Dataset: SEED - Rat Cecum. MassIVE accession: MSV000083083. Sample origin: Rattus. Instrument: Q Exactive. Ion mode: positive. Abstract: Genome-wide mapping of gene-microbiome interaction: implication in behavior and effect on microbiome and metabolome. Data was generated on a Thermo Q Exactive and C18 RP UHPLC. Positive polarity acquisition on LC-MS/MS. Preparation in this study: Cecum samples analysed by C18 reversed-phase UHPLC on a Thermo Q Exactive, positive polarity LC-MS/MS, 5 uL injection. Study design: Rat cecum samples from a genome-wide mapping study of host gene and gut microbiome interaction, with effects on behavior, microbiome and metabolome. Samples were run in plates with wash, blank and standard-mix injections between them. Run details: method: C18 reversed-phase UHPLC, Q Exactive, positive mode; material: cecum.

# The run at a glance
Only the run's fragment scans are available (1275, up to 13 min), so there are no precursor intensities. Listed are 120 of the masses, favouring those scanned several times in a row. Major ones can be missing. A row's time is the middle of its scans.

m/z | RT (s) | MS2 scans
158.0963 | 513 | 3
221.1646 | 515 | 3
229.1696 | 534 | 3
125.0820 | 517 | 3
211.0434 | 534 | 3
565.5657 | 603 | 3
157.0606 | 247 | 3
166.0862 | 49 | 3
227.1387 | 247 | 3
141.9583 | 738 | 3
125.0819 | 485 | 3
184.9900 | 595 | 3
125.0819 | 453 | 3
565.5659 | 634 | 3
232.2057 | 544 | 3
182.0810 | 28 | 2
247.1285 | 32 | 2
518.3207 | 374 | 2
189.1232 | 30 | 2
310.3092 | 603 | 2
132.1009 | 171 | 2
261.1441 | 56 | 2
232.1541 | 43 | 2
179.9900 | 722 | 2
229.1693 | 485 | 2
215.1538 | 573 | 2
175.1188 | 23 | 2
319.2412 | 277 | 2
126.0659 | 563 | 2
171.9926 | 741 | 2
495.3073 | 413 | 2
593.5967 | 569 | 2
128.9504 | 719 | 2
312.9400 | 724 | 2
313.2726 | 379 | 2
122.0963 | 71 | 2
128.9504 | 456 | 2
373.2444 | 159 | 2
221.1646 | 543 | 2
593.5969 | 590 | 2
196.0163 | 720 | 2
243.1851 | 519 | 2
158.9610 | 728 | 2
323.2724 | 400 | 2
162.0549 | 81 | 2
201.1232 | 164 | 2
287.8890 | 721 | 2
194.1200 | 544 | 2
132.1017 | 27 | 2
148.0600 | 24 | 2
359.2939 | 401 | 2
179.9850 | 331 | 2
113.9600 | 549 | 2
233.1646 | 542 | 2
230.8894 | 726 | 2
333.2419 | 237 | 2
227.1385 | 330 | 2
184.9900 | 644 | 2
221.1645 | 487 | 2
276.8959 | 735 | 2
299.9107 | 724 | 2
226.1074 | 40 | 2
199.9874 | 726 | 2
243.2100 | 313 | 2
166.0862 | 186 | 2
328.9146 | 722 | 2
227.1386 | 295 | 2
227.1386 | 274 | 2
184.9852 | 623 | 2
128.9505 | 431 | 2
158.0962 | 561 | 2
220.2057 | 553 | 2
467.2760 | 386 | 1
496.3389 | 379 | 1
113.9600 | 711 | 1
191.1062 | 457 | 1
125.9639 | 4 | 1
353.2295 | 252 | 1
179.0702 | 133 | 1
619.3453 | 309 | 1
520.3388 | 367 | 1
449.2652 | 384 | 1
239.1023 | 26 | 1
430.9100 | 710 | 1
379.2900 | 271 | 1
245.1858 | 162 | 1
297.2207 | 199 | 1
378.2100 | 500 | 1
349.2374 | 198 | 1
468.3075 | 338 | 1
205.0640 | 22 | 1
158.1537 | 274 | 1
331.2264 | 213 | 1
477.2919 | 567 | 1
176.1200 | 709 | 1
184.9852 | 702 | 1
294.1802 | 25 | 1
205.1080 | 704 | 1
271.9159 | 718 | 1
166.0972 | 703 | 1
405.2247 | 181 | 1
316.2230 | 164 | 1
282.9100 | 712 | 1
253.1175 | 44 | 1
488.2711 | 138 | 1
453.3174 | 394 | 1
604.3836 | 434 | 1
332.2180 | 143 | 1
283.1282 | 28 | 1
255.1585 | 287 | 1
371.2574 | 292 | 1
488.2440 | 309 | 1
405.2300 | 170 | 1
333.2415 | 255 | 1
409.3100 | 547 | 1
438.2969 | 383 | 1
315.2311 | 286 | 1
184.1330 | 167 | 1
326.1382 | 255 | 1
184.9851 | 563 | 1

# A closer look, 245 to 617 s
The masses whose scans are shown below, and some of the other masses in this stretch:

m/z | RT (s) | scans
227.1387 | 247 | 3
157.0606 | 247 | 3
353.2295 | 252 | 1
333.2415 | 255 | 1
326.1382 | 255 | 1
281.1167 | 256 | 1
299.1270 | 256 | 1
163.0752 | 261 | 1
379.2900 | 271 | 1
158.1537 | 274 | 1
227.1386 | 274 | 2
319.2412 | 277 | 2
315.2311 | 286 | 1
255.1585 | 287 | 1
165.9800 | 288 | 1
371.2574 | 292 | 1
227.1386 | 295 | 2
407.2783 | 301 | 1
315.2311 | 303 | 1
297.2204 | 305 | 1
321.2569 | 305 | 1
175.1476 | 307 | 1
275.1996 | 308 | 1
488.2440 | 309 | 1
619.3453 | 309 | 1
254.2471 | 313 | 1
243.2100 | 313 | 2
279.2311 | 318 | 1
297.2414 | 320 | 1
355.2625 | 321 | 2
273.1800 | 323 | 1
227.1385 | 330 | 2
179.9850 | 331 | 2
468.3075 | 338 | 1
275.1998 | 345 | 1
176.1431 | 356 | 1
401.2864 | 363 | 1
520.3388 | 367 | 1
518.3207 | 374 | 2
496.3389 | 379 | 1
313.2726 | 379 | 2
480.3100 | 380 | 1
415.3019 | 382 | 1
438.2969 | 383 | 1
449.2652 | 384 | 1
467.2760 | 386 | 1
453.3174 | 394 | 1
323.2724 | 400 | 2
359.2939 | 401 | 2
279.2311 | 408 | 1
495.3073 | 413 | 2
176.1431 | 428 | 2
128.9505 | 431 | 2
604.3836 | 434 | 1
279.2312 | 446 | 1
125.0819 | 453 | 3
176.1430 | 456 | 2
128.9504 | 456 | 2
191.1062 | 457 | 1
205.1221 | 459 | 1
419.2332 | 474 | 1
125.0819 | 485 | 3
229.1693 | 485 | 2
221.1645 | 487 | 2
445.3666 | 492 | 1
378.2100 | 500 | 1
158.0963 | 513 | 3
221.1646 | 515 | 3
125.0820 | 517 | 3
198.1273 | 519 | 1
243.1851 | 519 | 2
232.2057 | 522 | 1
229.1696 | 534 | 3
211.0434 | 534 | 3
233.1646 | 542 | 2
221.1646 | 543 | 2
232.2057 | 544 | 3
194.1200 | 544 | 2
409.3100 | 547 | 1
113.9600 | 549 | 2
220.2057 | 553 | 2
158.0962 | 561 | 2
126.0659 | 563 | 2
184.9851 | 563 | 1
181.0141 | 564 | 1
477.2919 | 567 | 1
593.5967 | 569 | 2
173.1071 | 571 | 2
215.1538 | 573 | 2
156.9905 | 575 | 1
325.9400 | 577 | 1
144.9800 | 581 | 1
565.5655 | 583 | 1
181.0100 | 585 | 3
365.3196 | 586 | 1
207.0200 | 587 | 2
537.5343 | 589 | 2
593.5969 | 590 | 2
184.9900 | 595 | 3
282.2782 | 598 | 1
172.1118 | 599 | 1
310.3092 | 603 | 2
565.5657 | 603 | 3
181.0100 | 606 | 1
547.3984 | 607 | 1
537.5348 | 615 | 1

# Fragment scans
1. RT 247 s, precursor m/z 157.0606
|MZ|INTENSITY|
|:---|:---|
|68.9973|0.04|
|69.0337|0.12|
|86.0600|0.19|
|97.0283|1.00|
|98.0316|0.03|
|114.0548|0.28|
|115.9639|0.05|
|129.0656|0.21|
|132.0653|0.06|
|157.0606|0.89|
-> The ion is C6H9N2O3+. Class: Diazines. May be an in-source fragment.
Fragment ions:
- m/z 69.0337 C4H5O+
- m/z 86.0600 C4H8NO+
- m/z 97.0283 C5H5O2+
- m/z 114.0548 C5H8NO2+
- m/z 129.0656 C5H9N2O2+
- m/z 157.0606 C6H9N2O3+ precursor

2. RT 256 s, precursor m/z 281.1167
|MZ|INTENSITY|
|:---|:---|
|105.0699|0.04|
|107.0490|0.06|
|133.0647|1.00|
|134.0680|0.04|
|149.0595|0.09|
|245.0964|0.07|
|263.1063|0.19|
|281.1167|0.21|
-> The ion is C18H17O3+.
Fragment ions:
- m/z 107.0490 C7H7O+
- m/z 133.0647 C9H9O+
- m/z 149.0595 C9H9O2+
- m/z 245.0964 C18H13O+
- m/z 263.1063 C18H15O2+
- m/z 281.1167 C18H17O3+ precursor

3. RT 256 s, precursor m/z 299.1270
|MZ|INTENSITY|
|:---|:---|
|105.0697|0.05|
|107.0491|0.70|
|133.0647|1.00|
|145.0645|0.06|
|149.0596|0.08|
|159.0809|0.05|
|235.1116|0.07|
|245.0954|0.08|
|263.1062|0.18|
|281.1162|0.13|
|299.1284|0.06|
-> Putatively Enterolactone (C18H18O4, [M+H]+): O=C1OCC(Cc2cccc(O)c2)C1Cc1cccc(O)c1.
Fragment ions:
- m/z 105.0697 C8H9+
- m/z 107.0491 C7H7O+
- m/z 133.0647 C9H9O+
- m/z 145.0645 C10H9O+
- m/z 149.0596 C9H9O2+
- m/z 159.0809 C11H11O+
- m/z 235.1116 C17H15O+
- m/z 245.0954 C18H13O+
- m/z 263.1062 C18H15O2+
- m/z 281.1162 C18H17O3+
- m/z 299.1284 C18H19O4+ precursor

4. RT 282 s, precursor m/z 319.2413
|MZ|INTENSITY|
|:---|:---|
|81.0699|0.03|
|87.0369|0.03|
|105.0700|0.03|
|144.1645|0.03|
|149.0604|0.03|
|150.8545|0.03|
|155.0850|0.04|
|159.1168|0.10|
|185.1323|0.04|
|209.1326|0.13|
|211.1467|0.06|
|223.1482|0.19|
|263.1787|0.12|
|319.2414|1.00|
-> Ion formula probably C24H31+.
Fragment ions:
- m/z 81.0699 C6H9+
- m/z 105.0700 C8H9+
- m/z 155.0850 C12H11+
- m/z 159.1168 C12H15+
- m/z 185.1323 C14H17+
- m/z 209.1326 C16H17+
- m/z 223.1482 C17H19+
- m/z 263.1787 C20H23+
- m/z 319.2414 C24H31+ precursor

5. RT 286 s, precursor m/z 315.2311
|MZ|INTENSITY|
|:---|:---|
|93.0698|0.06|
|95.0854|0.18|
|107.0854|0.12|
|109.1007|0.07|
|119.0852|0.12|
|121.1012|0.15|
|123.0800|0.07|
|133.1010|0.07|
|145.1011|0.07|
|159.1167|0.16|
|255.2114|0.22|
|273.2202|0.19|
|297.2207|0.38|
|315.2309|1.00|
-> The ion is C21H31O2+. Class: Steroids and steroid derivatives.
Fragment ions:
- m/z 93.0698 C7H9+
- m/z 95.0854 C7H11+
- m/z 107.0854 C8H11+
- m/z 109.1007 C8H13+
- m/z 119.0852 C9H11+
- m/z 121.1012 C9H13+
- m/z 123.0800 C8H11O+
- m/z 133.1010 C10H13+
- m/z 145.1011 C11H13+
- m/z 159.1167 C12H15+
- m/z 255.2114 C19H27+
- m/z 273.2202 C19H29O+
- m/z 297.2207 C21H29O+
- m/z 315.2309 C21H31O2+ precursor

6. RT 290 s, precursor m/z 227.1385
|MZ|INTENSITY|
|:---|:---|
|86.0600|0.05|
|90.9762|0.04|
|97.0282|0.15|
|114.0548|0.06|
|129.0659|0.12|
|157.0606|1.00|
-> Ion C11H19N2O3+, likely [M+H]+ of C11H18N2O3; structure open. Class: Azolidines.
Fragment ions:
- m/z 86.0600 C4H8NO+
- m/z 97.0282 C5H5O2+
- m/z 114.0548 C5H8NO2+
- m/z 129.0659 C5H9N2O2+
- m/z 157.0606 C6H9N2O3+

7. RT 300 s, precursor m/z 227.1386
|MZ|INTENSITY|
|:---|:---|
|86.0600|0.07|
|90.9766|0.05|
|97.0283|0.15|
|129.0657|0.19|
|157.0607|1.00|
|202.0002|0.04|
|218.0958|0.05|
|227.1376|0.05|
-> Ion C11H19N2O3+, likely [M+H]+ of C11H18N2O3; structure open. Class: Azolidines.
Fragment ions:
- m/z 86.0600 C4H8NO+
- m/z 97.0283 C5H5O2+
- m/z 129.0657 C5H9N2O2+
- m/z 157.0607 C6H9N2O3+
- m/z 227.1376 C11H19N2O3+ precursor

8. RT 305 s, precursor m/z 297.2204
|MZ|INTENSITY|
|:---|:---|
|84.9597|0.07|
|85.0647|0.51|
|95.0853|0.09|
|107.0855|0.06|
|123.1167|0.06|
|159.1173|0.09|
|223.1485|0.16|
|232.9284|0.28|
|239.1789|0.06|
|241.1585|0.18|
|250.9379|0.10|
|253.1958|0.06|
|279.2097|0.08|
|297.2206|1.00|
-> The ion is C21H29O+. Class: Steroids and steroid derivatives.
Fragment ions:
- m/z 85.0647 C5H9O+
- m/z 95.0853 C7H11+
- m/z 107.0855 C8H11+
- m/z 123.1167 C9H15+
- m/z 159.1173 C12H15+
- m/z 223.1485 C17H19+
- m/z 239.1789 C18H23+
- m/z 241.1585 C17H21O+
- m/z 279.2097 C21H27+
- m/z 297.2206 C21H29O+ precursor
Ranked candidates:
- 7-Dehydropregnenolone, CC(=O)C1CCC2C3=CC=C4CC(O)CCC4(C)C3CCC12C as [M+H-H2O]+, p=0.26
- CC(=O)C1CCC2C3=CC=C4C=CCCC4(C)C3CCC12C as [M+H]+, p=0.18
- something else, p=0.56

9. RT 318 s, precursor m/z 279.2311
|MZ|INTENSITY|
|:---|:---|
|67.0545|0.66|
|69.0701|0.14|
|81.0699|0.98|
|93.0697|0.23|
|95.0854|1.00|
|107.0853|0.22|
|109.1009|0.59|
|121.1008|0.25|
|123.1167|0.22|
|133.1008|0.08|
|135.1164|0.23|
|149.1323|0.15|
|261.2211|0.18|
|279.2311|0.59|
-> The ion is C18H31O2+. Class: Fatty Acyls.
Fragment ions:
- m/z 67.0545 C5H7+
- m/z 69.0701 C5H9+
- m/z 81.0699 C6H9+
- m/z 93.0697 C7H9+
- m/z 95.0854 C7H11+
- m/z 107.0853 C8H11+
- m/z 109.1009 C8H13+
- m/z 121.1008 C9H13+
- m/z 123.1167 C9H15+
- m/z 133.1008 C10H13+
- m/z 135.1164 C10H15+
- m/z 149.1323 C11H17+
- m/z 261.2211 C18H29O+
- m/z 279.2311 C18H31O2+ precursor

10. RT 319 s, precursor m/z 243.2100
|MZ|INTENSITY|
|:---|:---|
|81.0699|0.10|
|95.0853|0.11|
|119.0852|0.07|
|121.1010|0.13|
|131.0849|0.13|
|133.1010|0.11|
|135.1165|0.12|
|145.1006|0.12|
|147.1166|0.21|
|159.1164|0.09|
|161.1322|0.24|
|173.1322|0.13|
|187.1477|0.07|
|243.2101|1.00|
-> The ion is C18H27+.
Fragment ions:
- m/z 81.0699 C6H9+
- m/z 95.0853 C7H11+
- m/z 119.0852 C9H11+
- m/z 121.1010 C9H13+
- m/z 131.0849 C10H11+
- m/z 133.1010 C10H13+
- m/z 135.1165 C10H15+
- m/z 145.1006 C11H13+
- m/z 147.1166 C11H15+
- m/z 159.1164 C12H15+
- m/z 161.1322 C12H17+
- m/z 173.1322 C13H17+
- m/z 187.1477 C14H19+
- m/z 243.2101 C18H27+ precursor

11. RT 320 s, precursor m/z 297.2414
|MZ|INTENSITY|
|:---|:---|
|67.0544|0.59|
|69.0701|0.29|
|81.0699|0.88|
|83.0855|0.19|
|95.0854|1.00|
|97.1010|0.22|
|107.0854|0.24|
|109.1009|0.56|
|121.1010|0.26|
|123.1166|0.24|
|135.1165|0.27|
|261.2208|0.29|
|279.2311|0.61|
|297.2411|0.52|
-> A weak lead: FA 18:1;O2, C18H34O4, [M+H-H2O]+.
Fragment ions:
- m/z 67.0544 C5H7+
- m/z 69.0701 C5H9+
- m/z 81.0699 C6H9+
- m/z 83.0855 C6H11+
- m/z 95.0854 C7H11+
- m/z 97.1010 C7H13+
- m/z 107.0854 C8H11+
- m/z 109.1009 C8H13+
- m/z 121.1010 C9H13+
- m/z 123.1166 C9H15+
- m/z 135.1165 C10H15+
- m/z 261.2208 C18H29O+
- m/z 279.2311 C18H31O2+
- m/z 297.2411 C18H33O3+ precursor

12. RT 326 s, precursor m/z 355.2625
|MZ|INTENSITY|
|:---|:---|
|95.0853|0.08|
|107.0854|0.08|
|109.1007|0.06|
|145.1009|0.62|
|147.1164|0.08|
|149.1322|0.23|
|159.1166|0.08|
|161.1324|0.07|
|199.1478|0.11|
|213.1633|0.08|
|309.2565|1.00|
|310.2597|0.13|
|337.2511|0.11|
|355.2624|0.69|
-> The ion is C24H35O2+. Class: Steroids and steroid derivatives.
Fragment ions:
- m/z 95.0853 C7H11+
- m/z 107.0854 C8H11+
- m/z 109.1007 C8H13+
- m/z 145.1009 C11H13+
- m/z 147.1164 C11H15+
- m/z 149.1322 C11H17+
- m/z 159.1166 C12H15+
- m/z 161.1324 C12H17+
- m/z 199.1478 C15H19+
- m/z 213.1633 C16H21+
- m/z 309.2565 C23H33+
- m/z 337.2511 C24H33O+
- m/z 355.2624 C24H35O2+ precursor

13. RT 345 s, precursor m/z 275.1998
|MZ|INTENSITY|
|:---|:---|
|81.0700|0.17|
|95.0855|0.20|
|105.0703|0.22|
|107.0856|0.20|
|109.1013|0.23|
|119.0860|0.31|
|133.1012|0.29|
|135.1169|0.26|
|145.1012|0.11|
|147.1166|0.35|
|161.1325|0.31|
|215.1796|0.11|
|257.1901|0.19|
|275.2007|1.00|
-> The ion is C18H27O2+.
Fragment ions:
- m/z 81.0700 C6H9+
- m/z 95.0855 C7H11+
- m/z 105.0703 C8H9+
- m/z 107.0856 C8H11+
- m/z 109.1013 C8H13+
- m/z 119.0860 C9H11+
- m/z 133.1012 C10H13+
- m/z 135.1169 C10H15+
- m/z 145.1012 C11H13+
- m/z 147.1166 C11H15+
- m/z 161.1325 C12H17+
- m/z 215.1796 C16H23+
- m/z 257.1901 C18H25O+
- m/z 275.2007 C18H27O2+ precursor

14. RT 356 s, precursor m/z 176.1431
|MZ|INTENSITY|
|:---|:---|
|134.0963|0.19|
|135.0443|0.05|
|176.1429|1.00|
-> The ion is C12H18N+.
Fragment ions:
- m/z 134.0963 C9H12N+
- m/z 176.1429 C12H18N+ precursor

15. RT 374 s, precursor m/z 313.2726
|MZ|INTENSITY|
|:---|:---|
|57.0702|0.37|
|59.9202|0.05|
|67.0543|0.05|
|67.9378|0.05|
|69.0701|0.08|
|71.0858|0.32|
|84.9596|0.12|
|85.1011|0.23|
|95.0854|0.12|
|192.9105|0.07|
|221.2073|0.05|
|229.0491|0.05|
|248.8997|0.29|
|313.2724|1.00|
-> The ion is C19H37O3+. May be an in-source fragment.
Fragment ions:
- m/z 57.0702 C4H9+
- m/z 67.0543 C5H7+
- m/z 69.0701 C5H9+
- m/z 71.0858 C5H11+
- m/z 85.1011 C6H13+
- m/z 95.0854 C7H11+
- m/z 313.2724 C19H37O3+ precursor

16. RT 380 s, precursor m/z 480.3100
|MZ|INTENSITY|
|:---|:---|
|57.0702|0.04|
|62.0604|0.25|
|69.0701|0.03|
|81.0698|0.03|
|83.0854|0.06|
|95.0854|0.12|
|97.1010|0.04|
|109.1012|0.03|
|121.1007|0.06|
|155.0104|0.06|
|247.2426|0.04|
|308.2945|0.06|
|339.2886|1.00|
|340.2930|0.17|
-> Lipid LPE 18:1 (C23H46NO7P, [M+H]+); chains and positions are not fixed.
Fragment ions:
- m/z 57.0702 C4H9+
- m/z 62.0604 C2H8NO+
- m/z 83.0854 C6H11+
- m/z 95.0854 C7H11+
- m/z 97.1010 C7H13+
- m/z 121.1007 C9H13+
- m/z 155.0104 C3H8O5P+
- m/z 308.2945 C20H38NO+
- m/z 339.2886 C21H39O3+

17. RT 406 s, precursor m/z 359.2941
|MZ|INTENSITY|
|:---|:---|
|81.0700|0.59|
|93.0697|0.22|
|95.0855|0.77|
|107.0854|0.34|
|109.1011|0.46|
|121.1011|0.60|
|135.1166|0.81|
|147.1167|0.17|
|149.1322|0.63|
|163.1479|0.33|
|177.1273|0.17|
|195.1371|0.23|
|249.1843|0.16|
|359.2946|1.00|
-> Lithocholic acid, C24H40O3, [M+H-H2O]+, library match (level 2). SMILES CC(CCC(=O)O)C1CCC2C3CCC4CC(O)CCC4(C)C3CCC12C.
Fragment ions:
- m/z 81.0700 C6H9+
- m/z 93.0697 C7H9+
- m/z 95.0855 C7H11+
- m/z 107.0854 C8H11+
- m/z 109.1011 C8H13+
- m/z 121.1011 C9H13+
- m/z 135.1166 C10H15+
- m/z 147.1167 C11H15+
- m/z 149.1322 C11H17+
- m/z 163.1479 C12H19+
- m/z 177.1273 C12H17O+
- m/z 195.1371 C12H19O2+
- m/z 249.1843 C16H25O2+
- m/z 359.2946 C24H39O2+ precursor

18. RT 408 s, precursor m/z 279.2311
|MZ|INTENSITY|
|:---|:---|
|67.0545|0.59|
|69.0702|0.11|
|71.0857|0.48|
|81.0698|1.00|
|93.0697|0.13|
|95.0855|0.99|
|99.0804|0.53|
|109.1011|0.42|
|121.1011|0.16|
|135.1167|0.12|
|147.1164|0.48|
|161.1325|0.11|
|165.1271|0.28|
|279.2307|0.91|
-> The ion is C18H31O2+. Class: Fatty Acyls. May be an in-source fragment.
Fragment ions:
- m/z 67.0545 C5H7+
- m/z 69.0702 C5H9+
- m/z 71.0857 C5H11+
- m/z 81.0698 C6H9+
- m/z 93.0697 C7H9+
- m/z 95.0855 C7H11+
- m/z 99.0804 C6H11O+
- m/z 109.1011 C8H13+
- m/z 121.1011 C9H13+
- m/z 135.1167 C10H15+
- m/z 147.1164 C11H15+
- m/z 161.1325 C12H17+
- m/z 165.1271 C11H17O+
- m/z 279.2307 C18H31O2+ precursor

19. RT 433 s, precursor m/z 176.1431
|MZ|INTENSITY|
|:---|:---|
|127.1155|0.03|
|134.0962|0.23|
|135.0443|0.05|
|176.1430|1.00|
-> The ion is C12H18N+.
Fragment ions:
- m/z 134.0962 C9H12N+
- m/z 176.1430 C12H18N+ precursor

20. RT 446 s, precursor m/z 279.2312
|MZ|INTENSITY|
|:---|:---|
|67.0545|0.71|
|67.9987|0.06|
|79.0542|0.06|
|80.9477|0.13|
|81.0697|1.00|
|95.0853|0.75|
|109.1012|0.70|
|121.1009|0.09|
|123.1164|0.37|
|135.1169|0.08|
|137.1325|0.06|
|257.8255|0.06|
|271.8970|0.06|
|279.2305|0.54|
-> The ion is C18H31O2+. Class: Fatty Acyls.
Fragment ions:
- m/z 67.0545 C5H7+
- m/z 79.0542 C6H7+
- m/z 81.0697 C6H9+
- m/z 95.0853 C7H11+
- m/z 109.1012 C8H13+
- m/z 121.1009 C9H13+
- m/z 123.1164 C9H15+
- m/z 135.1169 C10H15+
- m/z 137.1325 C10H17+
- m/z 279.2305 C18H31O2+ precursor

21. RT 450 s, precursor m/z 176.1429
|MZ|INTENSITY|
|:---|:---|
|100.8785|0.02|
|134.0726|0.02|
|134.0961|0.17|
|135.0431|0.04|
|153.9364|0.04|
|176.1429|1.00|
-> The ion is C12H18N+.
Fragment ions:
- m/z 134.0961 C9H12N+
- m/z 176.1429 C12H18N+ precursor

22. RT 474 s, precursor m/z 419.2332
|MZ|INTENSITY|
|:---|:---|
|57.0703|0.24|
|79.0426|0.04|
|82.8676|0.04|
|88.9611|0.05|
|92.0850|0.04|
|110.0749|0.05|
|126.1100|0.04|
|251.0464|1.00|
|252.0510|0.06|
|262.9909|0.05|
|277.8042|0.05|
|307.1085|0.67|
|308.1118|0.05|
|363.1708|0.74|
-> The ion is C24H36O4P+. May be an in-source fragment.
Fragment ions:
- m/z 57.0703 C4H9+
- m/z 251.0464 C12H12O4P+
- m/z 307.1085 C16H20O4P+
- m/z 363.1708 C20H28O4P+

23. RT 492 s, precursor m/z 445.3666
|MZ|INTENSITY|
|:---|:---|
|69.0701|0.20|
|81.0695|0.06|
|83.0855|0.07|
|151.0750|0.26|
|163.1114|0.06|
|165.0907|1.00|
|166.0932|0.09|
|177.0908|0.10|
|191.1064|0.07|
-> The ion is C29H49O3+. Class: Prenol lipids.
Fragment ions:
- m/z 69.0701 C5H9+
- m/z 81.0695 C6H9+
- m/z 83.0855 C6H11+
- m/z 151.0750 C9H11O2+
- m/z 163.1114 C11H15O+
- m/z 165.0907 C10H13O2+
- m/z 177.0908 C11H13O2+
- m/z 191.1064 C12H15O2+

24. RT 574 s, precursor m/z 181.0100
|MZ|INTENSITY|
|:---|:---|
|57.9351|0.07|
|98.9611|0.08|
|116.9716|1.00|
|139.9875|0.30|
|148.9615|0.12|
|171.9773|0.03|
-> Likely inorganic or metal-containing ion.

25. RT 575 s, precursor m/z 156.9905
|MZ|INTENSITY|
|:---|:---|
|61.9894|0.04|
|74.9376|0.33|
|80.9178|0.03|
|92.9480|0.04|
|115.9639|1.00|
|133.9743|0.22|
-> Likely inorganic or metal-containing ion.

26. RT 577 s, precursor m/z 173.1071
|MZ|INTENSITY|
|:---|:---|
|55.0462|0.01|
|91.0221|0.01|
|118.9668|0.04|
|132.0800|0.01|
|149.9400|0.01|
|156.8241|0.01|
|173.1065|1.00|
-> Ion formula probably C11H13N2+. A better scan would help confirm this.

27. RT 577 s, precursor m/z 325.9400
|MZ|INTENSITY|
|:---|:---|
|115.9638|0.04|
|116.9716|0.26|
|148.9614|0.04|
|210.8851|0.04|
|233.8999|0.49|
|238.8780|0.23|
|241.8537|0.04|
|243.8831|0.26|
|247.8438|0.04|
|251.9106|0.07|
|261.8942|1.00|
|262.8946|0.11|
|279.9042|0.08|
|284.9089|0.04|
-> Likely inorganic or metal-containing ion.

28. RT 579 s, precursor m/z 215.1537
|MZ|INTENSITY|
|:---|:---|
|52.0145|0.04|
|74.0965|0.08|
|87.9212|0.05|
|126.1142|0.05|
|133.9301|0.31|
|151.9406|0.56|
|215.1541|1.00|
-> Ion formula probably C14H19N2+. Another ion of the same compound would help confirm this.

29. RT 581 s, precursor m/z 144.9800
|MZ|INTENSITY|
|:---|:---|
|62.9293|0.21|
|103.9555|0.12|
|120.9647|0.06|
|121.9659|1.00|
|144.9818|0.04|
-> Likely inorganic or metal-containing ion. A better scan would help confirm this.

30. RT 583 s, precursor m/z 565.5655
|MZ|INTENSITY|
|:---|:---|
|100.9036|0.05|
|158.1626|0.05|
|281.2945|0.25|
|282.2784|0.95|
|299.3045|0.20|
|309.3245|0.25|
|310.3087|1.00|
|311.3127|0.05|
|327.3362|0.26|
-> Likely N-[2-(hexadecanoylamino)ethyl]octadecanamide, CCCCCCCCCCCCCCCCCC(=O)NCCNC(=O)CCCCCCCCCCCCCCC or a close isomer (C36H72N2O2, [M+H]+). Class: Fatty Acyls.
Fragment ions:
- m/z 281.2945 C18H37N2+
- m/z 282.2784 C18H36NO+
- m/z 299.3045 C18H39N2O+
- m/z 310.3087 C20H40NO+
- m/z 327.3362 C20H43N2O+

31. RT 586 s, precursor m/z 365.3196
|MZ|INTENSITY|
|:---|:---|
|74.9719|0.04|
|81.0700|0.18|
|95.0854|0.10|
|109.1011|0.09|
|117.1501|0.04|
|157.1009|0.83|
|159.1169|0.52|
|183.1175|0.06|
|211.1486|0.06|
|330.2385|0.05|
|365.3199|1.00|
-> Ion formula probably C27H41+.
Fragment ions:
- m/z 81.0700 C6H9+
- m/z 95.0854 C7H11+
- m/z 109.1011 C8H13+
- m/z 157.1009 C12H13+
- m/z 159.1169 C12H15+
- m/z 183.1175 C14H15+
- m/z 211.1486 C16H19+
- m/z 365.3199 C27H41+ precursor

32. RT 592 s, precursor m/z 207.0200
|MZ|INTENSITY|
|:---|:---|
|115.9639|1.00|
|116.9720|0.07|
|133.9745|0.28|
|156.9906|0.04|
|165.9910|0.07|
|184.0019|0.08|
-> Likely inorganic or metal-containing ion. A better scan would help confirm this.

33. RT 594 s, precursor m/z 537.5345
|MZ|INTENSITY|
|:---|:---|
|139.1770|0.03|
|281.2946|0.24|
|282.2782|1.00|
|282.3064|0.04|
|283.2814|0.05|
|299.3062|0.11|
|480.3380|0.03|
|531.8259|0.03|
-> [M+H]+ of C34H68N2O2; a weak lead is N-[2-(hexadecanoylamino)ethyl]hexadecanamide, CCCCCCCCCCCCCCCC(=O)NCCNC(=O)CCCCCCCCCCCCCCC or something close to it.
Fragment ions:
- m/z 281.2946 C18H37N2+
- m/z 282.2782 C18H36NO+
- m/z 299.3062 C18H39N2O+

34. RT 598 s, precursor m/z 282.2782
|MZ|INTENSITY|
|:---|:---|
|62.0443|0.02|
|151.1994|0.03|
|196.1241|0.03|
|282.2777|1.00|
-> Ion formula probably C18H36NO+.

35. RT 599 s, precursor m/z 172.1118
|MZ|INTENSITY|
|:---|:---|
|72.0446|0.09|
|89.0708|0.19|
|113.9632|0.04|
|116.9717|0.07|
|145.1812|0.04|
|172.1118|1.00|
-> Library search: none. No confident formula.

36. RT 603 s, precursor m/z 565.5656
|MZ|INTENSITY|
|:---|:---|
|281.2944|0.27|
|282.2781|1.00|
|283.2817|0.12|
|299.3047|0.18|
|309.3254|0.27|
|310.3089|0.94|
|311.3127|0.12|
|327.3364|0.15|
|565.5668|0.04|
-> Likely N-[2-(hexadecanoylamino)ethyl]octadecanamide, CCCCCCCCCCCCCCCCCC(=O)NCCNC(=O)CCCCCCCCCCCCCCC or a close isomer (C36H72N2O2, [M+H]+). Class: Fatty Acyls.
Fragment ions:
- m/z 281.2944 C18H37N2+
- m/z 282.2781 C18H36NO+
- m/z 299.3047 C18H39N2O+
- m/z 309.3254 C20H41N2+
- m/z 310.3089 C20H40NO+
- m/z 327.3364 C20H43N2O+
- m/z 565.5668 C36H73N2O2+ precursor

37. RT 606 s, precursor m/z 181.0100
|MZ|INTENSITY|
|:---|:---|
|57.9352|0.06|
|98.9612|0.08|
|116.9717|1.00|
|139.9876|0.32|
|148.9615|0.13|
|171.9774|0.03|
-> Likely inorganic or metal-containing ion.

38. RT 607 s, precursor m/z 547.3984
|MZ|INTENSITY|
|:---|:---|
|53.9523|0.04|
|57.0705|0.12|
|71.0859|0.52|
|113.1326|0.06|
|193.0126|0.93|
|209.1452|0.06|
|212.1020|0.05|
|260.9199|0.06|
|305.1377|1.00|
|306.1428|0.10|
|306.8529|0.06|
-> Ion C33H55O6+, likely [M+H]+ of C33H54O6; structure open. Class: Benzene and substituted derivatives.
Fragment ions:
- m/z 57.0705 C4H9+
- m/z 71.0859 C5H11+
- m/z 113.1326 C8H17+
- m/z 193.0126 C9H5O5+
- m/z 305.1377 C17H21O5+

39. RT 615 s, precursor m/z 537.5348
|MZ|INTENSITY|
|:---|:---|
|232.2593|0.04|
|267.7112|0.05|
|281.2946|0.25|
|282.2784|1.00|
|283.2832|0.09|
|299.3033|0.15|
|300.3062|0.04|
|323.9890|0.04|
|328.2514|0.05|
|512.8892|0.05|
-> [M+H]+ of C34H68N2O2; a weak lead is N-[2-(hexadecanoylamino)ethyl]hexadecanamide, CCCCCCCCCCCCCCCC(=O)NCCNC(=O)CCCCCCCCCCCCCCC or something close to it. Class: Fatty Acyls. A better scan would help confirm this.
Fragment ions:
- m/z 281.2946 C18H37N2+
- m/z 282.2784 C18H36NO+

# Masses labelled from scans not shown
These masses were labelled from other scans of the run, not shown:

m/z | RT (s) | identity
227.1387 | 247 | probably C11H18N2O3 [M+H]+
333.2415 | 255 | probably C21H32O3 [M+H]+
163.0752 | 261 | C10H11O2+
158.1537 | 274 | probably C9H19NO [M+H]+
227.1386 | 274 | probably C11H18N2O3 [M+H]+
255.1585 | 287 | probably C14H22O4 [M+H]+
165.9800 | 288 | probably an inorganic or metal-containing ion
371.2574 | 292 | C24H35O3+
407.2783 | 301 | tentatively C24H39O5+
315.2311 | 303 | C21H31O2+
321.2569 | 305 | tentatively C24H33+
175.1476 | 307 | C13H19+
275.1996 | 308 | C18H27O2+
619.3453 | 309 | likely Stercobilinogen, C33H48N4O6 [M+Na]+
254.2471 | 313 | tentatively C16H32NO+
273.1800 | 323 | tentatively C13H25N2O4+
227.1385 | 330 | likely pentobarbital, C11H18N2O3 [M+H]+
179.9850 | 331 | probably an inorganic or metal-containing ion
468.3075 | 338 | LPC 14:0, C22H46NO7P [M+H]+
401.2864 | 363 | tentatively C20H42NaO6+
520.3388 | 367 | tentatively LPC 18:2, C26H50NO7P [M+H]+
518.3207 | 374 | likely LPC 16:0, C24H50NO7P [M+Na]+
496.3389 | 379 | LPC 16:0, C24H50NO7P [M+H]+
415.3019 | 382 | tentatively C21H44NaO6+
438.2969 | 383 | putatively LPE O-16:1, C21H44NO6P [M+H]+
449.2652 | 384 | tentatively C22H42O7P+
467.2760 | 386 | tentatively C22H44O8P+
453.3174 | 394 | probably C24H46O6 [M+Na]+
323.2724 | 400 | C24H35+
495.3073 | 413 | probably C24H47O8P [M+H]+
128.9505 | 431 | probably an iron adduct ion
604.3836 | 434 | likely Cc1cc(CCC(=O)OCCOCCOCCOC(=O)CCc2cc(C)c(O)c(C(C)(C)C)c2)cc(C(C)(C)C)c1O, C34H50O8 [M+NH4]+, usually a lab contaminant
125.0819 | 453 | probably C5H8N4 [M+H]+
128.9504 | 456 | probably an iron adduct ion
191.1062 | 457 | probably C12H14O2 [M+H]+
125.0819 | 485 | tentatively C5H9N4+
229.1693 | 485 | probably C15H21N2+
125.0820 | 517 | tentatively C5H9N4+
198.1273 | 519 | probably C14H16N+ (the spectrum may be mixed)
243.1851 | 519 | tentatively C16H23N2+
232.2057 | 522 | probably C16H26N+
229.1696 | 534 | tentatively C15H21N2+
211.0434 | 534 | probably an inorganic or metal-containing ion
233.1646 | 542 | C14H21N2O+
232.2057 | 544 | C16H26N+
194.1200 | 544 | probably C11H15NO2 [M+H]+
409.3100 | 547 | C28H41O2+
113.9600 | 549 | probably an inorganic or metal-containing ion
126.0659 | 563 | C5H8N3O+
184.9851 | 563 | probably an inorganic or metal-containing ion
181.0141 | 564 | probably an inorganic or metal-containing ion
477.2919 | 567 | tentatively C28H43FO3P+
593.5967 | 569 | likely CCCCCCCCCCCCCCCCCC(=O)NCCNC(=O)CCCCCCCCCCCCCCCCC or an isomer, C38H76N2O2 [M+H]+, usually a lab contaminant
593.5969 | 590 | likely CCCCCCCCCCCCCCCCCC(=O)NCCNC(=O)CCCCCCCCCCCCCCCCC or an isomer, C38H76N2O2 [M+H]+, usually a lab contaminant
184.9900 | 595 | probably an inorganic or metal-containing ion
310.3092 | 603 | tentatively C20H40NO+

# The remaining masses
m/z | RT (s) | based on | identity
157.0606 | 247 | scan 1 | C6H9N2O3+
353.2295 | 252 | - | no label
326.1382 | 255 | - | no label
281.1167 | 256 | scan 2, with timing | probably [M+H-H2O]+ of the molecule that gives 299.1270 (putatively Enterolactone)
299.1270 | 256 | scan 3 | putatively Enterolactone, C18H18O4 [M+H]+
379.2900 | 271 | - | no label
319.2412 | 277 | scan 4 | tentatively C24H31+
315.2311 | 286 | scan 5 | C21H31O2+
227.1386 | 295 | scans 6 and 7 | probably C11H18N2O3 [M+H]+
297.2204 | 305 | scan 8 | C21H29O+
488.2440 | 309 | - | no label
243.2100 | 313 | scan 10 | C18H27+
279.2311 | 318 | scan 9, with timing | probably [M+H-2H2O]+ of the molecule that gives 297.2414 (tentatively FA 18:1;O2)
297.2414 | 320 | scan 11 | tentatively FA 18:1;O2, C18H34O4 [M+H-H2O]+
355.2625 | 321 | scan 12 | C24H35O2+
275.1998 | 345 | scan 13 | C18H27O2+
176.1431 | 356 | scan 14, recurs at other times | C12H18N+ (perhaps background, or a peak's tail)
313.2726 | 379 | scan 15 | C19H37O3+
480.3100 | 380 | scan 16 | LPE 18:1, C23H46NO7P [M+H]+
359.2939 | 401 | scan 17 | putatively Lithocholic acid, C24H40O3 [M+H-H2O]+
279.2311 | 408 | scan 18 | C18H31O2+
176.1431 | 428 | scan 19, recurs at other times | C12H18N+ (perhaps background, or a peak's tail)
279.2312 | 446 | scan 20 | C18H31O2+
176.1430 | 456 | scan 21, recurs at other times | C12H18N+ (perhaps background, or a peak's tail)
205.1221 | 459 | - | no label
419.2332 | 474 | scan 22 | C24H36O4P+
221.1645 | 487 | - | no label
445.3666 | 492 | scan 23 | C29H49O3+
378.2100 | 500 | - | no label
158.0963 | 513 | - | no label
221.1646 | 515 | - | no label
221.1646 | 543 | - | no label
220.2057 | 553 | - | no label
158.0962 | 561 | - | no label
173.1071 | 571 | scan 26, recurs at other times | tentatively C11H13N2+ (perhaps background, or a peak's tail)
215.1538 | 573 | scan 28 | tentatively C14H19N2+
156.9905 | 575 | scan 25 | probably an inorganic or metal-containing ion
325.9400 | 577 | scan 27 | probably an inorganic or metal-containing ion
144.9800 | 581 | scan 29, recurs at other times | probably an inorganic or metal-containing ion (perhaps background, or a peak's tail)
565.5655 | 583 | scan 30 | likely N-[2-(hexadecanoylamino)ethyl]octadecanamide or an isomer, C36H72N2O2 [M+H]+, usually a lab contaminant
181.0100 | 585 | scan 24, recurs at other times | probably an inorganic or metal-containing ion (perhaps background, or a peak's tail)
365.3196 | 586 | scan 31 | tentatively C27H41+
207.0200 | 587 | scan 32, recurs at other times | probably an inorganic or metal-containing ion (perhaps background, or a peak's tail)
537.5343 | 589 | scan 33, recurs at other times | tentatively N-[2-(hexadecanoylamino)ethyl]hexadecanamide or an isomer, C34H68N2O2 [M+H]+, usually a lab contaminant (perhaps background, or a peak's tail)
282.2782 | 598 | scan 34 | tentatively C18H36NO+
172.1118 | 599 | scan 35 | no label
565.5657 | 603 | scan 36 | likely N-[2-(hexadecanoylamino)ethyl]octadecanamide or an isomer, C36H72N2O2 [M+H]+, usually a lab contaminant
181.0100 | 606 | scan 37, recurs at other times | probably an inorganic or metal-containing ion (perhaps background, or a peak's tail)
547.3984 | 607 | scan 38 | probably C33H54O6 [M+H]+
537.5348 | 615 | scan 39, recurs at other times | tentatively N-[2-(hexadecanoylamino)ethyl]hexadecanamide or an isomer, C34H68N2O2 [M+H]+, usually a lab contaminant (perhaps background, or a peak's tail)

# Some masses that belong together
- At 256 s, 2 masses probably come from one molecule, putatively Enterolactone (C18H18O4): 299.1270 [M+H]+ and 281.1167 [M+H-H2O]+.
- At 320 s, 2 masses probably come from one molecule, tentatively FA 18:1;O2 (C18H34O4): 297.2414 [M+H-H2O]+ and 279.2311 [M+H-2H2O]+.